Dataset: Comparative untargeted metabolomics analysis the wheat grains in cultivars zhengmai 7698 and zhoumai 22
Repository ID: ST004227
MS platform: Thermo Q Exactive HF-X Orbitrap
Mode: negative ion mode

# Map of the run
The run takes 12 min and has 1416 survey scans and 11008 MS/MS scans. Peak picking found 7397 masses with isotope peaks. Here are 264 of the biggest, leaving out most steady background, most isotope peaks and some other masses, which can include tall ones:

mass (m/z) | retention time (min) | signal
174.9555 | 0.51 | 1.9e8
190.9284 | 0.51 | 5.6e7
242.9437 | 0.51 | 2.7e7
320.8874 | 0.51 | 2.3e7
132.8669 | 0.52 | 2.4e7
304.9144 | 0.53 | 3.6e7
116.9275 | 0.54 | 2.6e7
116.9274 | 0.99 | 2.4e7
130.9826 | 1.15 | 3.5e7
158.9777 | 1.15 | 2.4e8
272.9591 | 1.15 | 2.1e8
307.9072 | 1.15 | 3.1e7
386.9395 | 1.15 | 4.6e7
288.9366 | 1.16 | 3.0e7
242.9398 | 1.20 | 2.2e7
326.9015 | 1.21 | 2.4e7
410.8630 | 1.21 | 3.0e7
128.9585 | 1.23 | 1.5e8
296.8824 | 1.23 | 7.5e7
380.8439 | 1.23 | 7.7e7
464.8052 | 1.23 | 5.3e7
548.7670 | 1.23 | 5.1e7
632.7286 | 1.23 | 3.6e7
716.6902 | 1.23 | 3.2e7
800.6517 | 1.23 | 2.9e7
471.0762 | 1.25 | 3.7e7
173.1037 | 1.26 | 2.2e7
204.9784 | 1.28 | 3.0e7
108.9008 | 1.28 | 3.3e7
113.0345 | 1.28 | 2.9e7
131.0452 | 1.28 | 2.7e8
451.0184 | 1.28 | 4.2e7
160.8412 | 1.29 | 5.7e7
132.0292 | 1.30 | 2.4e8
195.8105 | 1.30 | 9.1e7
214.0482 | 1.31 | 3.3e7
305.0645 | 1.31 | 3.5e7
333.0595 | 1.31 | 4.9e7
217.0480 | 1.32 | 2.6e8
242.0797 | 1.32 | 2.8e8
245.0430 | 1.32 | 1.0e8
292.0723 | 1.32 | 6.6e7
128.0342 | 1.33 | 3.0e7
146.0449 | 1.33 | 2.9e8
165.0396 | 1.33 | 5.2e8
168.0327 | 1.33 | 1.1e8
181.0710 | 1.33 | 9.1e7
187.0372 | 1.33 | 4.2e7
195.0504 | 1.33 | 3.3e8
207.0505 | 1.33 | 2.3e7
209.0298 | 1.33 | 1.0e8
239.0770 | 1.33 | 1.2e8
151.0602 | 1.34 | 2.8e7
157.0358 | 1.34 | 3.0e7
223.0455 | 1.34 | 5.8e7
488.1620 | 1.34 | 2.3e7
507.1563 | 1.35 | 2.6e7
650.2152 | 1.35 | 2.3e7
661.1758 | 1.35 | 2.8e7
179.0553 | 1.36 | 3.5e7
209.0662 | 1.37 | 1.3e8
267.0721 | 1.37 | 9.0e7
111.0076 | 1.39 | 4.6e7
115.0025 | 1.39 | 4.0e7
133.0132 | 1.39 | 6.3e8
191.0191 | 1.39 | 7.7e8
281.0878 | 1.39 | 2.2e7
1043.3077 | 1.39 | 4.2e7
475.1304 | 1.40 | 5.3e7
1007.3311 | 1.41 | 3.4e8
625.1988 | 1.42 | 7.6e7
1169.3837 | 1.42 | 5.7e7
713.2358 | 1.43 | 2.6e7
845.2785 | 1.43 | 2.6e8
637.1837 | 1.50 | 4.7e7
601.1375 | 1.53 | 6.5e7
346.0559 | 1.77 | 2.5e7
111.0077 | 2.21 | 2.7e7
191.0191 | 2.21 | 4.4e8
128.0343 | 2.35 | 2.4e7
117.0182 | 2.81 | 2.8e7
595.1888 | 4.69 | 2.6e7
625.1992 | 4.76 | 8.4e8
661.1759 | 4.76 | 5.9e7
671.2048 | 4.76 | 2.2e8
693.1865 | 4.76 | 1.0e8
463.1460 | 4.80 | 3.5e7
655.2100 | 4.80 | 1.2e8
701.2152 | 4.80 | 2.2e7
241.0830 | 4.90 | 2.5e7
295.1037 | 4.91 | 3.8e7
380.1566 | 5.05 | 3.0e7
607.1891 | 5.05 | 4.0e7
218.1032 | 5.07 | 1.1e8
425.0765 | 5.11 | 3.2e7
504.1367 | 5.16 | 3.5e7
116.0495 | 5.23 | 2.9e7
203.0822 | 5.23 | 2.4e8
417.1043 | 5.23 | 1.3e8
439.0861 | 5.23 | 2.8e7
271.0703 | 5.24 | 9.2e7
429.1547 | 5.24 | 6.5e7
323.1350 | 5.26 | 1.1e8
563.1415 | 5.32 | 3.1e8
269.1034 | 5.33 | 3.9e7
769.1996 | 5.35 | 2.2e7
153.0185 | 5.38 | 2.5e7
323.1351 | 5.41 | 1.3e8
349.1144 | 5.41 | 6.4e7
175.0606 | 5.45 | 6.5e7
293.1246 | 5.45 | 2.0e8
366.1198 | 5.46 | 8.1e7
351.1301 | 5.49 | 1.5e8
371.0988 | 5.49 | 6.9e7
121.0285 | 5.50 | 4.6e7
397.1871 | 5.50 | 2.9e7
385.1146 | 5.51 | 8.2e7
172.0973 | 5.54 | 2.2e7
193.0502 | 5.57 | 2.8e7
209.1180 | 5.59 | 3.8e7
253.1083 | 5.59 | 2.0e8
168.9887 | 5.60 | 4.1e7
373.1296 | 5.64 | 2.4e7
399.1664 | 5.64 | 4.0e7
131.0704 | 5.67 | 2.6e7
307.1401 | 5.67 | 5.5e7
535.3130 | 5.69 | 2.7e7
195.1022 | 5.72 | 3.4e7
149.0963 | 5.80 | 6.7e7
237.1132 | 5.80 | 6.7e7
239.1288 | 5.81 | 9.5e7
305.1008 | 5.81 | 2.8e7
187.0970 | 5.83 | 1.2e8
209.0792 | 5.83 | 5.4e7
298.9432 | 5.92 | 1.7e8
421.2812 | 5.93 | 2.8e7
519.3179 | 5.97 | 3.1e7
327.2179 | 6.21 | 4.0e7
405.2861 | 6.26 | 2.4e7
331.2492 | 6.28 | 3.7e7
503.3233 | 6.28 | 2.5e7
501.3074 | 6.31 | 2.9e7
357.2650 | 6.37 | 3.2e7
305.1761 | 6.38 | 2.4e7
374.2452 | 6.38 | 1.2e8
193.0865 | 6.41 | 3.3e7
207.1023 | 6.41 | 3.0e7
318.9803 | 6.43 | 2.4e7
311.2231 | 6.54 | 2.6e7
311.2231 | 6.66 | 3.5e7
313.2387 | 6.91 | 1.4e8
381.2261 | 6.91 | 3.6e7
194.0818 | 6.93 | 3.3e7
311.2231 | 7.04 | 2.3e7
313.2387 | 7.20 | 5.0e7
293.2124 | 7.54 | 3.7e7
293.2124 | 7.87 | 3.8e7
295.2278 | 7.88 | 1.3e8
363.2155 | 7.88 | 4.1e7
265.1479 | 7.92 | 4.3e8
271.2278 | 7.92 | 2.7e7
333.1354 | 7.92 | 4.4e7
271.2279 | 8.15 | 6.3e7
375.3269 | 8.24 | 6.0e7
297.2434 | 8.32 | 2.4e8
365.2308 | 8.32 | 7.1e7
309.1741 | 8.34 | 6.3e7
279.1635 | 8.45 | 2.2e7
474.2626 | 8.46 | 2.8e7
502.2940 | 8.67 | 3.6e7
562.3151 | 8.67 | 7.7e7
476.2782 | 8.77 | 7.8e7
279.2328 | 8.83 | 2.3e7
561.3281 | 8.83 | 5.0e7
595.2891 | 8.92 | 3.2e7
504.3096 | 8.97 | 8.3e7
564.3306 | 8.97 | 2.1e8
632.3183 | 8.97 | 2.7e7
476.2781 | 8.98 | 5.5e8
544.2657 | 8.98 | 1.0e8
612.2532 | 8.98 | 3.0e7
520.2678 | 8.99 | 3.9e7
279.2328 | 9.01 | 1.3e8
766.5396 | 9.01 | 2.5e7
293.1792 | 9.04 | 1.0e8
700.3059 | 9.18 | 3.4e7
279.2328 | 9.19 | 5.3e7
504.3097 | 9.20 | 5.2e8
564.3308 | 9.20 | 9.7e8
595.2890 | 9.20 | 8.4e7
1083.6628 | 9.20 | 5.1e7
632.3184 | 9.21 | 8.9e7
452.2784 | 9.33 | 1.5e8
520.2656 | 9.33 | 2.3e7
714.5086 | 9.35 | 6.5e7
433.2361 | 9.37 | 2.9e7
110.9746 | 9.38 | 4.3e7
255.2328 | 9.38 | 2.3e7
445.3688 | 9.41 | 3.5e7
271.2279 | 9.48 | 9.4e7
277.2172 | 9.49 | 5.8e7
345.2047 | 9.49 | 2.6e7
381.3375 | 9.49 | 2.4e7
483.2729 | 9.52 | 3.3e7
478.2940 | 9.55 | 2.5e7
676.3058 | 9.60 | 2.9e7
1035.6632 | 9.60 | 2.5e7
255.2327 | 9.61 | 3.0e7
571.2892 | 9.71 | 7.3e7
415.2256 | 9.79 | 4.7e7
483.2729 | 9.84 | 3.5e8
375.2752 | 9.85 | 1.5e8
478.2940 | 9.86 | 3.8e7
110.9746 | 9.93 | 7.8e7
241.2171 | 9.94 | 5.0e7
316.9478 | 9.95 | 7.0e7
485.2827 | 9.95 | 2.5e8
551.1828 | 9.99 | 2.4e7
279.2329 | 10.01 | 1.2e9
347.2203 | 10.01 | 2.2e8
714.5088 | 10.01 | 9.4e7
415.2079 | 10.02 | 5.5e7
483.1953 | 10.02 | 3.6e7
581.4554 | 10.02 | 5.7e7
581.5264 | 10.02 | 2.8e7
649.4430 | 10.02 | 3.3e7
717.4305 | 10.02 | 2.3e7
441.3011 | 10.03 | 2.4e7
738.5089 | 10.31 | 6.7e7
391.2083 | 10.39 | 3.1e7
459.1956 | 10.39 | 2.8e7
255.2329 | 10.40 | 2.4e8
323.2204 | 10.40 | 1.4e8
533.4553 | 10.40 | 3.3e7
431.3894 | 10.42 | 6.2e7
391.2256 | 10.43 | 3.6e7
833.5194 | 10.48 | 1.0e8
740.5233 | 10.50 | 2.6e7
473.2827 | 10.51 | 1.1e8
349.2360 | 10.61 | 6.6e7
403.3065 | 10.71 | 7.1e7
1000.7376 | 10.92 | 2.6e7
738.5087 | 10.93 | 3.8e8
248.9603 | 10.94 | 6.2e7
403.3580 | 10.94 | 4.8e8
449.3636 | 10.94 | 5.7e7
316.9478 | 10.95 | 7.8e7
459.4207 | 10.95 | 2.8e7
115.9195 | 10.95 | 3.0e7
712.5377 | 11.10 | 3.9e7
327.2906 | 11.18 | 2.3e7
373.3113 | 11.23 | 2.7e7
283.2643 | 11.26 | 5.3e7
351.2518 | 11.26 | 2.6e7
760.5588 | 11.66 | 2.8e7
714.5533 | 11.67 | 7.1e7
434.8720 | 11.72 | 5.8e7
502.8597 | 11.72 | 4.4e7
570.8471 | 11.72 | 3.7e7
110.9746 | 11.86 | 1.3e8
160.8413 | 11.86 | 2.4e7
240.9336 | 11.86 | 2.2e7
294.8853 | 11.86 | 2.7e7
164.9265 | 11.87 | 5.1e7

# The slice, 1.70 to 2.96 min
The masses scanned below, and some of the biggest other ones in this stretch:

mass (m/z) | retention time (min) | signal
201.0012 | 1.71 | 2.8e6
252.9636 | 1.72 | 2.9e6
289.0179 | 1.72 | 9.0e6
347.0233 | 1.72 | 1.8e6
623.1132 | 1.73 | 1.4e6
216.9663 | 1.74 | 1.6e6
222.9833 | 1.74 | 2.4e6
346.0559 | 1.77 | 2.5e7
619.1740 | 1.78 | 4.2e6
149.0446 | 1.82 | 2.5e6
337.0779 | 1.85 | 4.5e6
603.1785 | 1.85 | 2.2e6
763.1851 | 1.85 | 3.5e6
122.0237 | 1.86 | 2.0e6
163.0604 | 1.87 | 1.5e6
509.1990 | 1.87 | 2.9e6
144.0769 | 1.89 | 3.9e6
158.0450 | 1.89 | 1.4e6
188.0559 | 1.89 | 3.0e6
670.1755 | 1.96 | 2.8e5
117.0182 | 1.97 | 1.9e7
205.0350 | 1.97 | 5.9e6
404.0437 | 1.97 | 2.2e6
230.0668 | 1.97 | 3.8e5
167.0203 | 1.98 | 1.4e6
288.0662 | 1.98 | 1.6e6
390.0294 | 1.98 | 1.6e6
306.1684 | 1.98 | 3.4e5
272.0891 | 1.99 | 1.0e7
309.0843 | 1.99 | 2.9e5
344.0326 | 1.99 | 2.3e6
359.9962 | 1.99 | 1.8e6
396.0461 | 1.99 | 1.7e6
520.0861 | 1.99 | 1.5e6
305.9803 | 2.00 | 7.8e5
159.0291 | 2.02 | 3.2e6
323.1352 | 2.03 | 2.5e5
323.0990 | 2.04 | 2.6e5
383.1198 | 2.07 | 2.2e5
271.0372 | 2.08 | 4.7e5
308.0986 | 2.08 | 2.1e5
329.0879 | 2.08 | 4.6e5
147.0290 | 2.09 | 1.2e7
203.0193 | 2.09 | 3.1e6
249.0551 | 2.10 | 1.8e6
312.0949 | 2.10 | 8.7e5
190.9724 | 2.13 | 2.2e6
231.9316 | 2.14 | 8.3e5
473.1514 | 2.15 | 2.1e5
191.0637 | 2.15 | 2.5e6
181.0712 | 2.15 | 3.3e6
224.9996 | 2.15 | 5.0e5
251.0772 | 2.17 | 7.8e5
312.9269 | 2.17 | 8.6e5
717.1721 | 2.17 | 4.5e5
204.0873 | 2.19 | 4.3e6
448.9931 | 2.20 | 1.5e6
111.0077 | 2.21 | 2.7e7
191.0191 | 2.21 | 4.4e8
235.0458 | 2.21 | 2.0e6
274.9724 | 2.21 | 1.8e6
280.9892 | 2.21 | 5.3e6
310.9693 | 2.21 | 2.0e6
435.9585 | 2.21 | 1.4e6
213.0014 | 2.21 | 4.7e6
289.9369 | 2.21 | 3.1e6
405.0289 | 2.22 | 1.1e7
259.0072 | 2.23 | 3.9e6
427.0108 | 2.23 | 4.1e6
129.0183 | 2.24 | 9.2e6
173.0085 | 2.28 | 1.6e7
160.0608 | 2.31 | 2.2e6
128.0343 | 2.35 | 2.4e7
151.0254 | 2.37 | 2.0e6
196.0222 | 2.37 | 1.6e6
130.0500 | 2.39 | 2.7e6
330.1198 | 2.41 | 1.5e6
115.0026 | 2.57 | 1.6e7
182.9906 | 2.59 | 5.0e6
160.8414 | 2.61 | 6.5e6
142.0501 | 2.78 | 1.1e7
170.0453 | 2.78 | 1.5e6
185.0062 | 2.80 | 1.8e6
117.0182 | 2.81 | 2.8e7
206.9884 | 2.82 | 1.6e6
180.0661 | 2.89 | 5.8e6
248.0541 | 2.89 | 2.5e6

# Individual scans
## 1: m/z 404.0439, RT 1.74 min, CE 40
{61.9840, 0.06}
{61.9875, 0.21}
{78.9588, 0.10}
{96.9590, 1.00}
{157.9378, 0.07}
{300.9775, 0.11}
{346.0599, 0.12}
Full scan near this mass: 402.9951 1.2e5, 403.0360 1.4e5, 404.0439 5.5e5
Likely inorganic or metal-containing ion.

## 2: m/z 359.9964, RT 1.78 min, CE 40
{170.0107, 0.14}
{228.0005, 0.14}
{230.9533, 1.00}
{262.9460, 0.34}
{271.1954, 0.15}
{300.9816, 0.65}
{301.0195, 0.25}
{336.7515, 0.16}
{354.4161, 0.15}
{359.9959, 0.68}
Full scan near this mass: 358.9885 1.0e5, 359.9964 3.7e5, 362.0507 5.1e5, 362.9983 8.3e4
Likely inorganic or metal-containing ion.

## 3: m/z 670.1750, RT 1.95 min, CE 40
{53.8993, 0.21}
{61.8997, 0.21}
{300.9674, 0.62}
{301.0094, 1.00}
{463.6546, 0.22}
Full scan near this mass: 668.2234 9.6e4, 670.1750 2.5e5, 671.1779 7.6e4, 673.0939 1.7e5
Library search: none. Candidate ion formulas, none certain: C25H37NO18P- 0.22.

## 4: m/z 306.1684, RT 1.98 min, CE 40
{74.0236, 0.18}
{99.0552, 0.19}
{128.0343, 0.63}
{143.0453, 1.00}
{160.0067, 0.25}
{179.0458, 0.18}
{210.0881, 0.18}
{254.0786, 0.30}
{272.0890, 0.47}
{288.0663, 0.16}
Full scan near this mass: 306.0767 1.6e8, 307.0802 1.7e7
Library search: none. No confident formula. The spectrum may be mixed.

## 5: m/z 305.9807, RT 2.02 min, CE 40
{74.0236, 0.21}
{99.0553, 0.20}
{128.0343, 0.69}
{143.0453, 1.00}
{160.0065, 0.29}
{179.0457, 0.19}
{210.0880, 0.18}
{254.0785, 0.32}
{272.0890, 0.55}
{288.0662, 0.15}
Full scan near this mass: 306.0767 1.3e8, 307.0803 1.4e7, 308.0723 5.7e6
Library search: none. No confident formula. The spectrum may be mixed.

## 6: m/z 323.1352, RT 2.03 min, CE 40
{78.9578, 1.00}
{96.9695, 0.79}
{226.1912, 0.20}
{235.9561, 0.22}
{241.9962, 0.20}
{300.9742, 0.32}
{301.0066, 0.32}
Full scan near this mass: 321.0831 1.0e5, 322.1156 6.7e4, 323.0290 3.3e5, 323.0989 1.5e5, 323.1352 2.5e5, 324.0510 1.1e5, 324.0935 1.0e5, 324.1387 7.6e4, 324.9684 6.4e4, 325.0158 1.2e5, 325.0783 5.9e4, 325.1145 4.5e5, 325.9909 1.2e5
Likely metal adduct ion. The spectrum may be mixed.

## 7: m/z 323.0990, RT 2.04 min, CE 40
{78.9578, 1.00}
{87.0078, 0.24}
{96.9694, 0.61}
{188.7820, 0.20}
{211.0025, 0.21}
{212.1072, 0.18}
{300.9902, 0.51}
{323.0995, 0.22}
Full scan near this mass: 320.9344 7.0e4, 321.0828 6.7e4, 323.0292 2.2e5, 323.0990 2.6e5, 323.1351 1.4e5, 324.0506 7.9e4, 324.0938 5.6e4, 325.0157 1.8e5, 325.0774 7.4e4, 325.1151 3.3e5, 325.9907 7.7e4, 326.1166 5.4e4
Best ion formula, uncertain: C12H19O10-. A better scan would help confirm this. Much of the strong signal is not assigned to this ion. The spectrum may be mixed.

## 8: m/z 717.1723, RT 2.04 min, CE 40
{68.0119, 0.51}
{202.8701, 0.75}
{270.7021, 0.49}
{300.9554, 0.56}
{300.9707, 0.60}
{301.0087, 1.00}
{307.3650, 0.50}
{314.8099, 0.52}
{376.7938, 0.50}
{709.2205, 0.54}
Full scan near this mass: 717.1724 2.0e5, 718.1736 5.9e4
Best ion formula, uncertain: C24H36F3O21-. This ion alone may not settle the call. Much of the strong signal is not assigned to this ion.

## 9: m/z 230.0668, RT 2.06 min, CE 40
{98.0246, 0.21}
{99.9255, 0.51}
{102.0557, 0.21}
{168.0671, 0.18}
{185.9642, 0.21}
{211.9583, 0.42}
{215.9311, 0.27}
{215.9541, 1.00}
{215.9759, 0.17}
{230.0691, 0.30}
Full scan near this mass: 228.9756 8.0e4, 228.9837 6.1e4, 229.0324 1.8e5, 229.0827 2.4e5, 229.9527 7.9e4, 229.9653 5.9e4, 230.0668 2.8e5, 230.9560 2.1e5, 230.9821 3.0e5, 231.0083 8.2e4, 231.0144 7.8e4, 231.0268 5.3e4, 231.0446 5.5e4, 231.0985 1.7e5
Best ion formula, uncertain: C9H12NO6-. A better scan would help confirm this. Much of the strong signal is not assigned to this ion.

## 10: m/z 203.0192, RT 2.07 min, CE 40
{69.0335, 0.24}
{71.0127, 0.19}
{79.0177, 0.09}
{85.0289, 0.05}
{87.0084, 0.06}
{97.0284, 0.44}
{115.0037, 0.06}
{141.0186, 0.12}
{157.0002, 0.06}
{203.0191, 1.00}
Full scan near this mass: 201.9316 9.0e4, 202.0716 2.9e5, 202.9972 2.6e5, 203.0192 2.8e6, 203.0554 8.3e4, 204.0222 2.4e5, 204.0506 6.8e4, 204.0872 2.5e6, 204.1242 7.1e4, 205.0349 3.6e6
The ion is C7H7O7-.
Peak assignments:
  69.0335 C4H5O- (loss of C3H2O6)
  71.0127 C3H3O2- (loss of C4H4O5)
  79.0177 C5H3O- (loss of C2H4O6)
  85.0289 C4H5O2- (loss of C3H2O5)
  87.0084 C3H3O3- (loss of C4H4O4)
  97.0284 C5H5O2- (loss of C2H2O5)
  115.0037 C4H3O4- (loss of C3H4O3)
  141.0186 C6H5O4- (loss of CH2O3)
  203.0191 C7H7O7- precursor

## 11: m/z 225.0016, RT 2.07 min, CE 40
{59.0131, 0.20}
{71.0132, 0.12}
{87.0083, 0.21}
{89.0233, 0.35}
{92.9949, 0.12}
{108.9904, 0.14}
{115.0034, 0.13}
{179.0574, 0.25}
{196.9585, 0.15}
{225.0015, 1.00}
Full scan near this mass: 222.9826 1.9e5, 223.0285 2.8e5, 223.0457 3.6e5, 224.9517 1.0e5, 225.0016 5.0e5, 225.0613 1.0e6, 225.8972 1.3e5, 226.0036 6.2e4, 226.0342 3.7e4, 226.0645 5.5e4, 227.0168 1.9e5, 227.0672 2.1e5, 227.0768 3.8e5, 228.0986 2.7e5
The ion is C7H6NaO7-. This ion alone may not settle the call.
Peak assignments:
  59.0131 C2H3O2- (loss of C5H3NaO5)
  71.0132 C3H3O2- (loss of C4H3NaO5)
  87.0083 C3H3O3- (loss of C4H3NaO4)
  89.0233 C3H5O3- (loss of C4HNaO4)
  92.9949 C3H2NaO2- (loss of C4H4O5)
  108.9904 C3H2NaO3- (loss of C4H4O4)
  115.0034 C4H3O4- (loss of C3H3NaO3)
  225.0015 C7H6NaO7- precursor

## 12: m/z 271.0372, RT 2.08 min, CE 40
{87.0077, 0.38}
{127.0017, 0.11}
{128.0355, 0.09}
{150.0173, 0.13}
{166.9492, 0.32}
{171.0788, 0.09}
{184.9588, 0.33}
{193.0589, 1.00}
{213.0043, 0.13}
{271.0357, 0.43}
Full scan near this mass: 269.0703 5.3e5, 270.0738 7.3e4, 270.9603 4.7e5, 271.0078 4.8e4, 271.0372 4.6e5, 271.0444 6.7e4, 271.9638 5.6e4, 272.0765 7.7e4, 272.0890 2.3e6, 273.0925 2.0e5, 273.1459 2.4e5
Ion C8H12N2NaO5S-, likely [M+Na-2H]- of C8H14N2O5S; structure open. Class: Carboxylic acids and derivatives. This ion alone may not settle the call.
Peak assignments:
  87.0077 C3H3O3- (loss of C5H9N2NaO2S)
  193.0589 C7H10N2NaO3- (loss of CH2O2S)
  271.0357 C8H12N2NaO5S- precursor

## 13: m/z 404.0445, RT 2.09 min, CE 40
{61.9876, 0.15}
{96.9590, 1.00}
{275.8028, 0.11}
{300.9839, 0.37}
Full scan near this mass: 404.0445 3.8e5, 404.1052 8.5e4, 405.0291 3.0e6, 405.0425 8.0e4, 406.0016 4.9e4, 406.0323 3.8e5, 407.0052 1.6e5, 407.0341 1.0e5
Likely inorganic or metal-containing ion.

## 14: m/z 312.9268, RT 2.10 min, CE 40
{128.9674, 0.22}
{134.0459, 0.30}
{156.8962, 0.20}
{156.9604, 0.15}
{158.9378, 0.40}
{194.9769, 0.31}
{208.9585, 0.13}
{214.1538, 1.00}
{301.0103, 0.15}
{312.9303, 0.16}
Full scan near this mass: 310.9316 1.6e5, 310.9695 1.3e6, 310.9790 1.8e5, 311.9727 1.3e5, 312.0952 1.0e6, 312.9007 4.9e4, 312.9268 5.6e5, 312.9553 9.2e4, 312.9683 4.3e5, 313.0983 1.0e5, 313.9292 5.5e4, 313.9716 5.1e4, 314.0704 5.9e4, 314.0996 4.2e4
Likely inorganic or metal-containing ion. The spectrum may be mixed.

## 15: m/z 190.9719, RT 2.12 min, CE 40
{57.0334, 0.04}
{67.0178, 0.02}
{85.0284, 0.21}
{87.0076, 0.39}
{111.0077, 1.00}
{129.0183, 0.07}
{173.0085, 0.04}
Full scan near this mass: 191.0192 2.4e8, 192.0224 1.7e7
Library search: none. No confident formula. The spectrum may be mixed.

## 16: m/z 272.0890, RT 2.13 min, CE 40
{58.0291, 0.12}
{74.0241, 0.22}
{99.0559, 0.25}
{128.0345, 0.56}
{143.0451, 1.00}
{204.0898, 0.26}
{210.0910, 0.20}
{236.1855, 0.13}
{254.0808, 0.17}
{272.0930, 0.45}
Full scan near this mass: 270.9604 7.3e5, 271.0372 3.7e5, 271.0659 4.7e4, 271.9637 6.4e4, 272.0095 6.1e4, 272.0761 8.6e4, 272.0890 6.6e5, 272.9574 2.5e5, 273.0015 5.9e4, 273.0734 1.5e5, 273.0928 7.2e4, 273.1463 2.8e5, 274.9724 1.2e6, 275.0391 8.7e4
The ion is C10H14N3O6-. Class: Carboxylic acids and derivatives. A better scan would help confirm this.
Peak assignments:
  58.0291 C2H4NO-
  74.0241 C2H4NO2- (loss of C8H10N2O4)
  99.0559 C4H7N2O- (loss of C6H7NO5)
  128.0345 C5H6NO3- (loss of C5H8N2O3)
  143.0451 C5H7N2O3- (loss of C5H7NO3)

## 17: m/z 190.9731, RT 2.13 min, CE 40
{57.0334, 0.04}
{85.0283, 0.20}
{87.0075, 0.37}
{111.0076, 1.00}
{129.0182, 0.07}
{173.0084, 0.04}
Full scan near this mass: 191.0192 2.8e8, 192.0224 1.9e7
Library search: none. No confident formula. The spectrum may be mixed.

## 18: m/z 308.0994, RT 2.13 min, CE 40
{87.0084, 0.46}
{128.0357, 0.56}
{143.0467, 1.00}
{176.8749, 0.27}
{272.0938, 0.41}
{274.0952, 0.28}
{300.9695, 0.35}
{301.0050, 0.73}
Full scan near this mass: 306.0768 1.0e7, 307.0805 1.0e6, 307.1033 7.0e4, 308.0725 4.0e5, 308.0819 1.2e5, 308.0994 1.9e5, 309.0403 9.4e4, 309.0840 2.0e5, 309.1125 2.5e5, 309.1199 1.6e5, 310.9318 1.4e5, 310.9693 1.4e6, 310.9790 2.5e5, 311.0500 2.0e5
Best ion formula, uncertain: C11H18NO9-. A better scan would help confirm this. Much of the strong signal is not assigned to this ion. The spectrum may be mixed.

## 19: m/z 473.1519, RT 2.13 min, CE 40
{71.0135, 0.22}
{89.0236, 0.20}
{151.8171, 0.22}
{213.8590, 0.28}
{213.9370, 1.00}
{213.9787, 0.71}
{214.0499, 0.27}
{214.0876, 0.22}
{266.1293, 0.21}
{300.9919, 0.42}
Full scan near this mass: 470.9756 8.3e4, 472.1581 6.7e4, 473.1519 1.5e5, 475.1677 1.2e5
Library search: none. No confident formula.

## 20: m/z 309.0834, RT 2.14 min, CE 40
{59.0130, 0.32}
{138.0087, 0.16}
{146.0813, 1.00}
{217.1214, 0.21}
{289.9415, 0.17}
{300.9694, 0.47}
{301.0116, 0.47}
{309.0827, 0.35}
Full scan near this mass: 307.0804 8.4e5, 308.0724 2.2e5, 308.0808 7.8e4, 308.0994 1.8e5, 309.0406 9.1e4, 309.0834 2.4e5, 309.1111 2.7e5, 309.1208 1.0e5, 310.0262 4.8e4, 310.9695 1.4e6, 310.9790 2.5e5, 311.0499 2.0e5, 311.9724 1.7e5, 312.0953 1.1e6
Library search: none. No confident formula. The spectrum may be mixed.

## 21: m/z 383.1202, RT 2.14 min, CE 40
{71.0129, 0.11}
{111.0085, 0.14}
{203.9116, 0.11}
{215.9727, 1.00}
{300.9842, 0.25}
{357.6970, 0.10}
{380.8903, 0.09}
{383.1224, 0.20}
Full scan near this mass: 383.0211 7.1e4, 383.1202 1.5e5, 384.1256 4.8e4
Best ion formula, uncertain: C14H23O12-. This ion alone may not settle the call. Much of the strong signal is not assigned to this ion.

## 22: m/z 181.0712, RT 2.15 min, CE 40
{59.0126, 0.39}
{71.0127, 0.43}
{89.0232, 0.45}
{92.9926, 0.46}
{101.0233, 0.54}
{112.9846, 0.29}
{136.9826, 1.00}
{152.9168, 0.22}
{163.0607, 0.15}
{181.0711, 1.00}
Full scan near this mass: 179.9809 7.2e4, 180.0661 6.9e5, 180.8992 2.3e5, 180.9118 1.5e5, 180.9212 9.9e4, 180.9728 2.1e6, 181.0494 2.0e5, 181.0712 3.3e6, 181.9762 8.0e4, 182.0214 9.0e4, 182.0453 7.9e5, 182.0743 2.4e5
The ion is C6H13O6-.

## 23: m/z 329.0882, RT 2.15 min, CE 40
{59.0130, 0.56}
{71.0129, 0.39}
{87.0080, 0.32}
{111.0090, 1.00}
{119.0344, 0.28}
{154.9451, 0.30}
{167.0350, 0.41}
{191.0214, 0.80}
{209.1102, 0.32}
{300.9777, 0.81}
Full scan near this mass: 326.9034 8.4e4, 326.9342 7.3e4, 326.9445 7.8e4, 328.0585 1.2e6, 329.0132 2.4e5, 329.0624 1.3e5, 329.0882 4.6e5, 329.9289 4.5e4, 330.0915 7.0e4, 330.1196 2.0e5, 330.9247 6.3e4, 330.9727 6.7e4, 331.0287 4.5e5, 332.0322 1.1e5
Best ion formula, uncertain: C14H17O9-. A better scan would help confirm this.

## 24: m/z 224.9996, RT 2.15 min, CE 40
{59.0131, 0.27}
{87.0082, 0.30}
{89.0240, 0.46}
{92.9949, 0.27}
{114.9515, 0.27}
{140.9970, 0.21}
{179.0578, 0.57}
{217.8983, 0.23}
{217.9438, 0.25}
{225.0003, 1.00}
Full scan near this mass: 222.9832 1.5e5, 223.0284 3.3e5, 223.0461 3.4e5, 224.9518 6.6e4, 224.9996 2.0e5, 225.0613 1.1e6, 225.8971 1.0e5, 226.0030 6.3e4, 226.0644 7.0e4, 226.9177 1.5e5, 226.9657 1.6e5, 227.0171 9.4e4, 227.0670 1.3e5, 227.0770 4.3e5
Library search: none. No confident formula. The spectrum may be mixed.

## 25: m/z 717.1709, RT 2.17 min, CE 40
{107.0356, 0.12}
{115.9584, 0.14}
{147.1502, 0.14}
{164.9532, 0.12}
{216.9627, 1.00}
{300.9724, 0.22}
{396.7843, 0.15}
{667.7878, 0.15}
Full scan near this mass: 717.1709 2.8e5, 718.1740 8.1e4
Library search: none. No confident formula.

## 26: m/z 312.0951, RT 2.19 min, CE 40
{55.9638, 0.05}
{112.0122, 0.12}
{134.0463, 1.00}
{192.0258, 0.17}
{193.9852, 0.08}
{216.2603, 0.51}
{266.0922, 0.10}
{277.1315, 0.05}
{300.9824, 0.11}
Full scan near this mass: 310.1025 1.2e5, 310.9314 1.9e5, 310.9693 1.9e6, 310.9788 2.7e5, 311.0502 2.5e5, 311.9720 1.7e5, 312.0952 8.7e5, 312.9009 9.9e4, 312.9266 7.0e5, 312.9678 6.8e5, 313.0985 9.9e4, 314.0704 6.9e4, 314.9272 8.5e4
The ion is C11H14N5O6-. A better scan would help confirm this.
Peak assignments:
  134.0463 C5H4N5- (loss of C6H10O6)

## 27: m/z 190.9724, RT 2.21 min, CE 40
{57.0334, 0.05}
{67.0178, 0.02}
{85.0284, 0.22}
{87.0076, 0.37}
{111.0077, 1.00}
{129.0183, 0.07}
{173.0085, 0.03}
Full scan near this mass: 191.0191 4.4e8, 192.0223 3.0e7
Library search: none. No confident formula. The spectrum may be mixed.

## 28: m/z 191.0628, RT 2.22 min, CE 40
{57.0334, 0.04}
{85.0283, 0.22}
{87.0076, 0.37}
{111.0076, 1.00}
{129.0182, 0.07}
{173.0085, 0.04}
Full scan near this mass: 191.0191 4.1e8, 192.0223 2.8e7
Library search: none. No confident formula. The spectrum may be mixed.

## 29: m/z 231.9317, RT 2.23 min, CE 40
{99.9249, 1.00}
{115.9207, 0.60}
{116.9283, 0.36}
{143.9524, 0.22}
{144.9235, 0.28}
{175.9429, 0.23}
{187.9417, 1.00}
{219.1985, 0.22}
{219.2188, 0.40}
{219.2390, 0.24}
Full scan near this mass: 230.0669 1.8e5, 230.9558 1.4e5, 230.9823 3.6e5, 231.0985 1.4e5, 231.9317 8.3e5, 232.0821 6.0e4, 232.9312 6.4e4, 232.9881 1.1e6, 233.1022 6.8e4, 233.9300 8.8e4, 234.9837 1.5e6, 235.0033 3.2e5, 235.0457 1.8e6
Likely inorganic or metal-containing ion.

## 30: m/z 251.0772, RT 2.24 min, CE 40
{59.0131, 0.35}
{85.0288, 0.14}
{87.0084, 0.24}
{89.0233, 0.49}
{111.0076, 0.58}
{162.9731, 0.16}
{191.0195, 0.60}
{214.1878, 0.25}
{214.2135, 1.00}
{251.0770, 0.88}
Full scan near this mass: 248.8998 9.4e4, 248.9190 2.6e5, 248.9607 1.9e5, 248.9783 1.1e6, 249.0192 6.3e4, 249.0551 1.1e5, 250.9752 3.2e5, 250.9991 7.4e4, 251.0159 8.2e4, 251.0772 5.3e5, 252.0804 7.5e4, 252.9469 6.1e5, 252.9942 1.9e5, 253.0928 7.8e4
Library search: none. No confident formula. Losses from the precursor: C6H10O5 to 89.0233.

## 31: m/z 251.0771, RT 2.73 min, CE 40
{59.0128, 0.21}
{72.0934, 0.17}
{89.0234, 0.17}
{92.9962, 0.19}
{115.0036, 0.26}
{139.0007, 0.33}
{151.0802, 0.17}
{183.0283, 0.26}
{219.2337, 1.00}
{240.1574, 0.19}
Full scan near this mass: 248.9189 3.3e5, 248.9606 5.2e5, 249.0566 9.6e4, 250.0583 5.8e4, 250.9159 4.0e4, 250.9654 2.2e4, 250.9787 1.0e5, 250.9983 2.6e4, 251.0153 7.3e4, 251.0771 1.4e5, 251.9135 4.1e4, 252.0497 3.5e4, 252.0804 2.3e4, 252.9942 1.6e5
Best ion formula, uncertain: C9H15O8-. This ion alone may not settle the call. Much of the strong signal is not assigned to this ion. The spectrum may be mixed.

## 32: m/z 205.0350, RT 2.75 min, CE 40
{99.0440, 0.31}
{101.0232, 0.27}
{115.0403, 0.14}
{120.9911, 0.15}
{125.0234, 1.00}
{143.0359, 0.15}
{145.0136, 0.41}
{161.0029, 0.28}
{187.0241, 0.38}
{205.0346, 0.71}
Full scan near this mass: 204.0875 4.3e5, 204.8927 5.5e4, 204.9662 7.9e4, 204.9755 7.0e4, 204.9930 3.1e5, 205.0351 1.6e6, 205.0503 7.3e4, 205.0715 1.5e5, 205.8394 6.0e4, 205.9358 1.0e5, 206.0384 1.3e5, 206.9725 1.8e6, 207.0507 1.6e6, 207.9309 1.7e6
The ion is C7H9O7-. Class: Carboxylic acids and derivatives.
Peak assignments:
  99.0440 C5H7O2- (loss of C2H2O5)
  101.0232 C4H5O3- (loss of C3H4O4)
  125.0234 C6H5O3- (loss of CH4O4)
  145.0136 C5H5O5- (loss of C2H4O2)
  187.0241 C7H7O6- (loss of H2O)
  205.0346 C7H9O7- precursor

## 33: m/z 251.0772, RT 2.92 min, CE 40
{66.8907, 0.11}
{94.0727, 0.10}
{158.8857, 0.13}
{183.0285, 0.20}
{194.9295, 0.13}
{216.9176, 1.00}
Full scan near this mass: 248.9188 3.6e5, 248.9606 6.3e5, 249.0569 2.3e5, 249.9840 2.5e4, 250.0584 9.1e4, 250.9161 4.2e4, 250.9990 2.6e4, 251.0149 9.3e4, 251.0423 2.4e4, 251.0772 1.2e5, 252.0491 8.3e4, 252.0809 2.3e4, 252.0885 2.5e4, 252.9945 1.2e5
Best ion formula, uncertain: C9H15O8-. A better scan would help confirm this. Much of the strong signal is not assigned to this ion. The spectrum may be mixed.

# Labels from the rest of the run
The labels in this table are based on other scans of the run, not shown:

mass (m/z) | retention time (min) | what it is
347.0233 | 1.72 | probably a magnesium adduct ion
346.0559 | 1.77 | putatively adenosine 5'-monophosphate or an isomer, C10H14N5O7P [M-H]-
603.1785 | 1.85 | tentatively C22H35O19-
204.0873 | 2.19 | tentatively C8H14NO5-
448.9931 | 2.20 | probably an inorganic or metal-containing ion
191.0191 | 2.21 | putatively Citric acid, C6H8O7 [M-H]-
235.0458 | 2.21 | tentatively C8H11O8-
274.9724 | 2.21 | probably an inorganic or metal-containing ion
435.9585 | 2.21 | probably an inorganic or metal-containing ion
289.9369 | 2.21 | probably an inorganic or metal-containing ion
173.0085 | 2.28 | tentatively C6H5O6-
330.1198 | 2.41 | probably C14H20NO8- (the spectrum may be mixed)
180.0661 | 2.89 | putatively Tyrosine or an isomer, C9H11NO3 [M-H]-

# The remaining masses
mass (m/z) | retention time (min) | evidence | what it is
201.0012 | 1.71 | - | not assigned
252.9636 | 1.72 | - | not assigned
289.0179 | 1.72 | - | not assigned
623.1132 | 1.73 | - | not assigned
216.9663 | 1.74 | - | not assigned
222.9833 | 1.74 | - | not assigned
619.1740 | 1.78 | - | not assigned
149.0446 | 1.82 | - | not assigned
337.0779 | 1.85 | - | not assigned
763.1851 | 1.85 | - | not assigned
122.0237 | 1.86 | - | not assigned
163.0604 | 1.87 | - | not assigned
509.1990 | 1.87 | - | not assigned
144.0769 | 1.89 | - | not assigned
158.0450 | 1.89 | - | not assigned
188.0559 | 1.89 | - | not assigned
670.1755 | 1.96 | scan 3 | not assigned
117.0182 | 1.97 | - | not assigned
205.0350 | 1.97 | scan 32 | C7H9O7-
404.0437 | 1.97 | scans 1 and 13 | probably an inorganic or metal-containing ion
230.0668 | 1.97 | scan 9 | tentatively C9H12NO6- (the spectrum may be mixed)
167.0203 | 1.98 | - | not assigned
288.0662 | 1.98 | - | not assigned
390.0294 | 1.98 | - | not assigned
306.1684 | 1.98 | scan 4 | not assigned
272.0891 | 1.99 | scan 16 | probably C10H14N3O6-
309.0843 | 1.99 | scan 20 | not assigned
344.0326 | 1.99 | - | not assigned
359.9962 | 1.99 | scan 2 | probably an inorganic or metal-containing ion
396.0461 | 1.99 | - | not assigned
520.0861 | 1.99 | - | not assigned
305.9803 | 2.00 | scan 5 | not assigned
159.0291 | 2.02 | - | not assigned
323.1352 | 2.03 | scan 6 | probably a metal adduct ion
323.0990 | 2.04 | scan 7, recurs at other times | tentatively C12H19O10- (the spectrum may be mixed) (perhaps background, or a peak's tail)
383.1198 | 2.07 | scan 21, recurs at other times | tentatively C14H23O12- (the spectrum may be mixed) (perhaps background, or a peak's tail)
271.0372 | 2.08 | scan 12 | probably C8H14N2O5S [M+Na-2H]-
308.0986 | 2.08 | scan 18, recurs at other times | tentatively C11H18NO9- (the spectrum may be mixed) (perhaps background, or a peak's tail)
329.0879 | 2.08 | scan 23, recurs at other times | tentatively C14H17O9- (perhaps background, or a peak's tail)
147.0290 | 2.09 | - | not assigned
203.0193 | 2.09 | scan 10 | C7H7O7-
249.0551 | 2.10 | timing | probably [M-H]- of the molecule that gives 271.0372 (C8H14N2O5S)
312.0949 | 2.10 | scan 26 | probably C11H14N5O6-
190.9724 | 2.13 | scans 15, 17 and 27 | not assigned
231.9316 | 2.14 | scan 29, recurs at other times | probably an inorganic or metal-containing ion (perhaps background, or a peak's tail)
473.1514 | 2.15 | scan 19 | not assigned
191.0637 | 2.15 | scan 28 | not assigned
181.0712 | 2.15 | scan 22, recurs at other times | probably C6H13O6- (perhaps background, or a peak's tail)
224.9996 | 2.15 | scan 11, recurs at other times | probably C7H6NaO7- (perhaps background, or a peak's tail)
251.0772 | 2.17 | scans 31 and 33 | tentatively C9H15O8- (the spectrum may be mixed)
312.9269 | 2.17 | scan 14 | probably an inorganic or metal-containing ion
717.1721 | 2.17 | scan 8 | tentatively C24H36F3O21- (the spectrum may be mixed)
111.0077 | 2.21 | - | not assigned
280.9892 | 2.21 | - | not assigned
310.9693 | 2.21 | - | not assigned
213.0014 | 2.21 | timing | probably [M+Na-2H]- of the molecule that gives 191.0191 (putatively Citric acid)
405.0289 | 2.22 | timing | probably [2M+Na-2H]- of the molecule that gives 191.0191 (putatively Citric acid)
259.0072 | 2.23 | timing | probably [M-H+HCOONa]- of the molecule that gives 191.0191 (putatively Citric acid)
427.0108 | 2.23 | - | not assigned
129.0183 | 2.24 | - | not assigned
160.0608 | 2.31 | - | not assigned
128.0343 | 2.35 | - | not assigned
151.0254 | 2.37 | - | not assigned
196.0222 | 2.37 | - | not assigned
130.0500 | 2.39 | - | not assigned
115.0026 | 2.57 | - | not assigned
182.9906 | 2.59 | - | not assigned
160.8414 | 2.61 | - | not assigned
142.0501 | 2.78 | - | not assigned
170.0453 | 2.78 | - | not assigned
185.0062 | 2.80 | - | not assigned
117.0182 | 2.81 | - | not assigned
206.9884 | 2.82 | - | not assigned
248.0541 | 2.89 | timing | probably [M-H+HCOONa]- of the molecule that gives 180.0661 (putatively Tyrosine or an isomer)

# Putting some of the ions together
- At 2.08 min, 2 masses probably come from one molecule, C8H14N2O5S: 271.0372 [M+Na-2H]- and 249.0551 [M-H]-.
- At 2.21 min, 4 masses probably come from one molecule, putatively Citric acid (C6H8O7): 191.0191 [M-H]-, 213.0014 [M+Na-2H]-, 259.0072 [M-H+HCOONa]- and 405.0289 [2M+Na-2H]-.
- At 2.89 min, 2 masses probably come from one molecule, putatively Tyrosine or an isomer (C9H11NO3): 180.0661 [M-H]- and 248.0541 [M-H+HCOONa]-.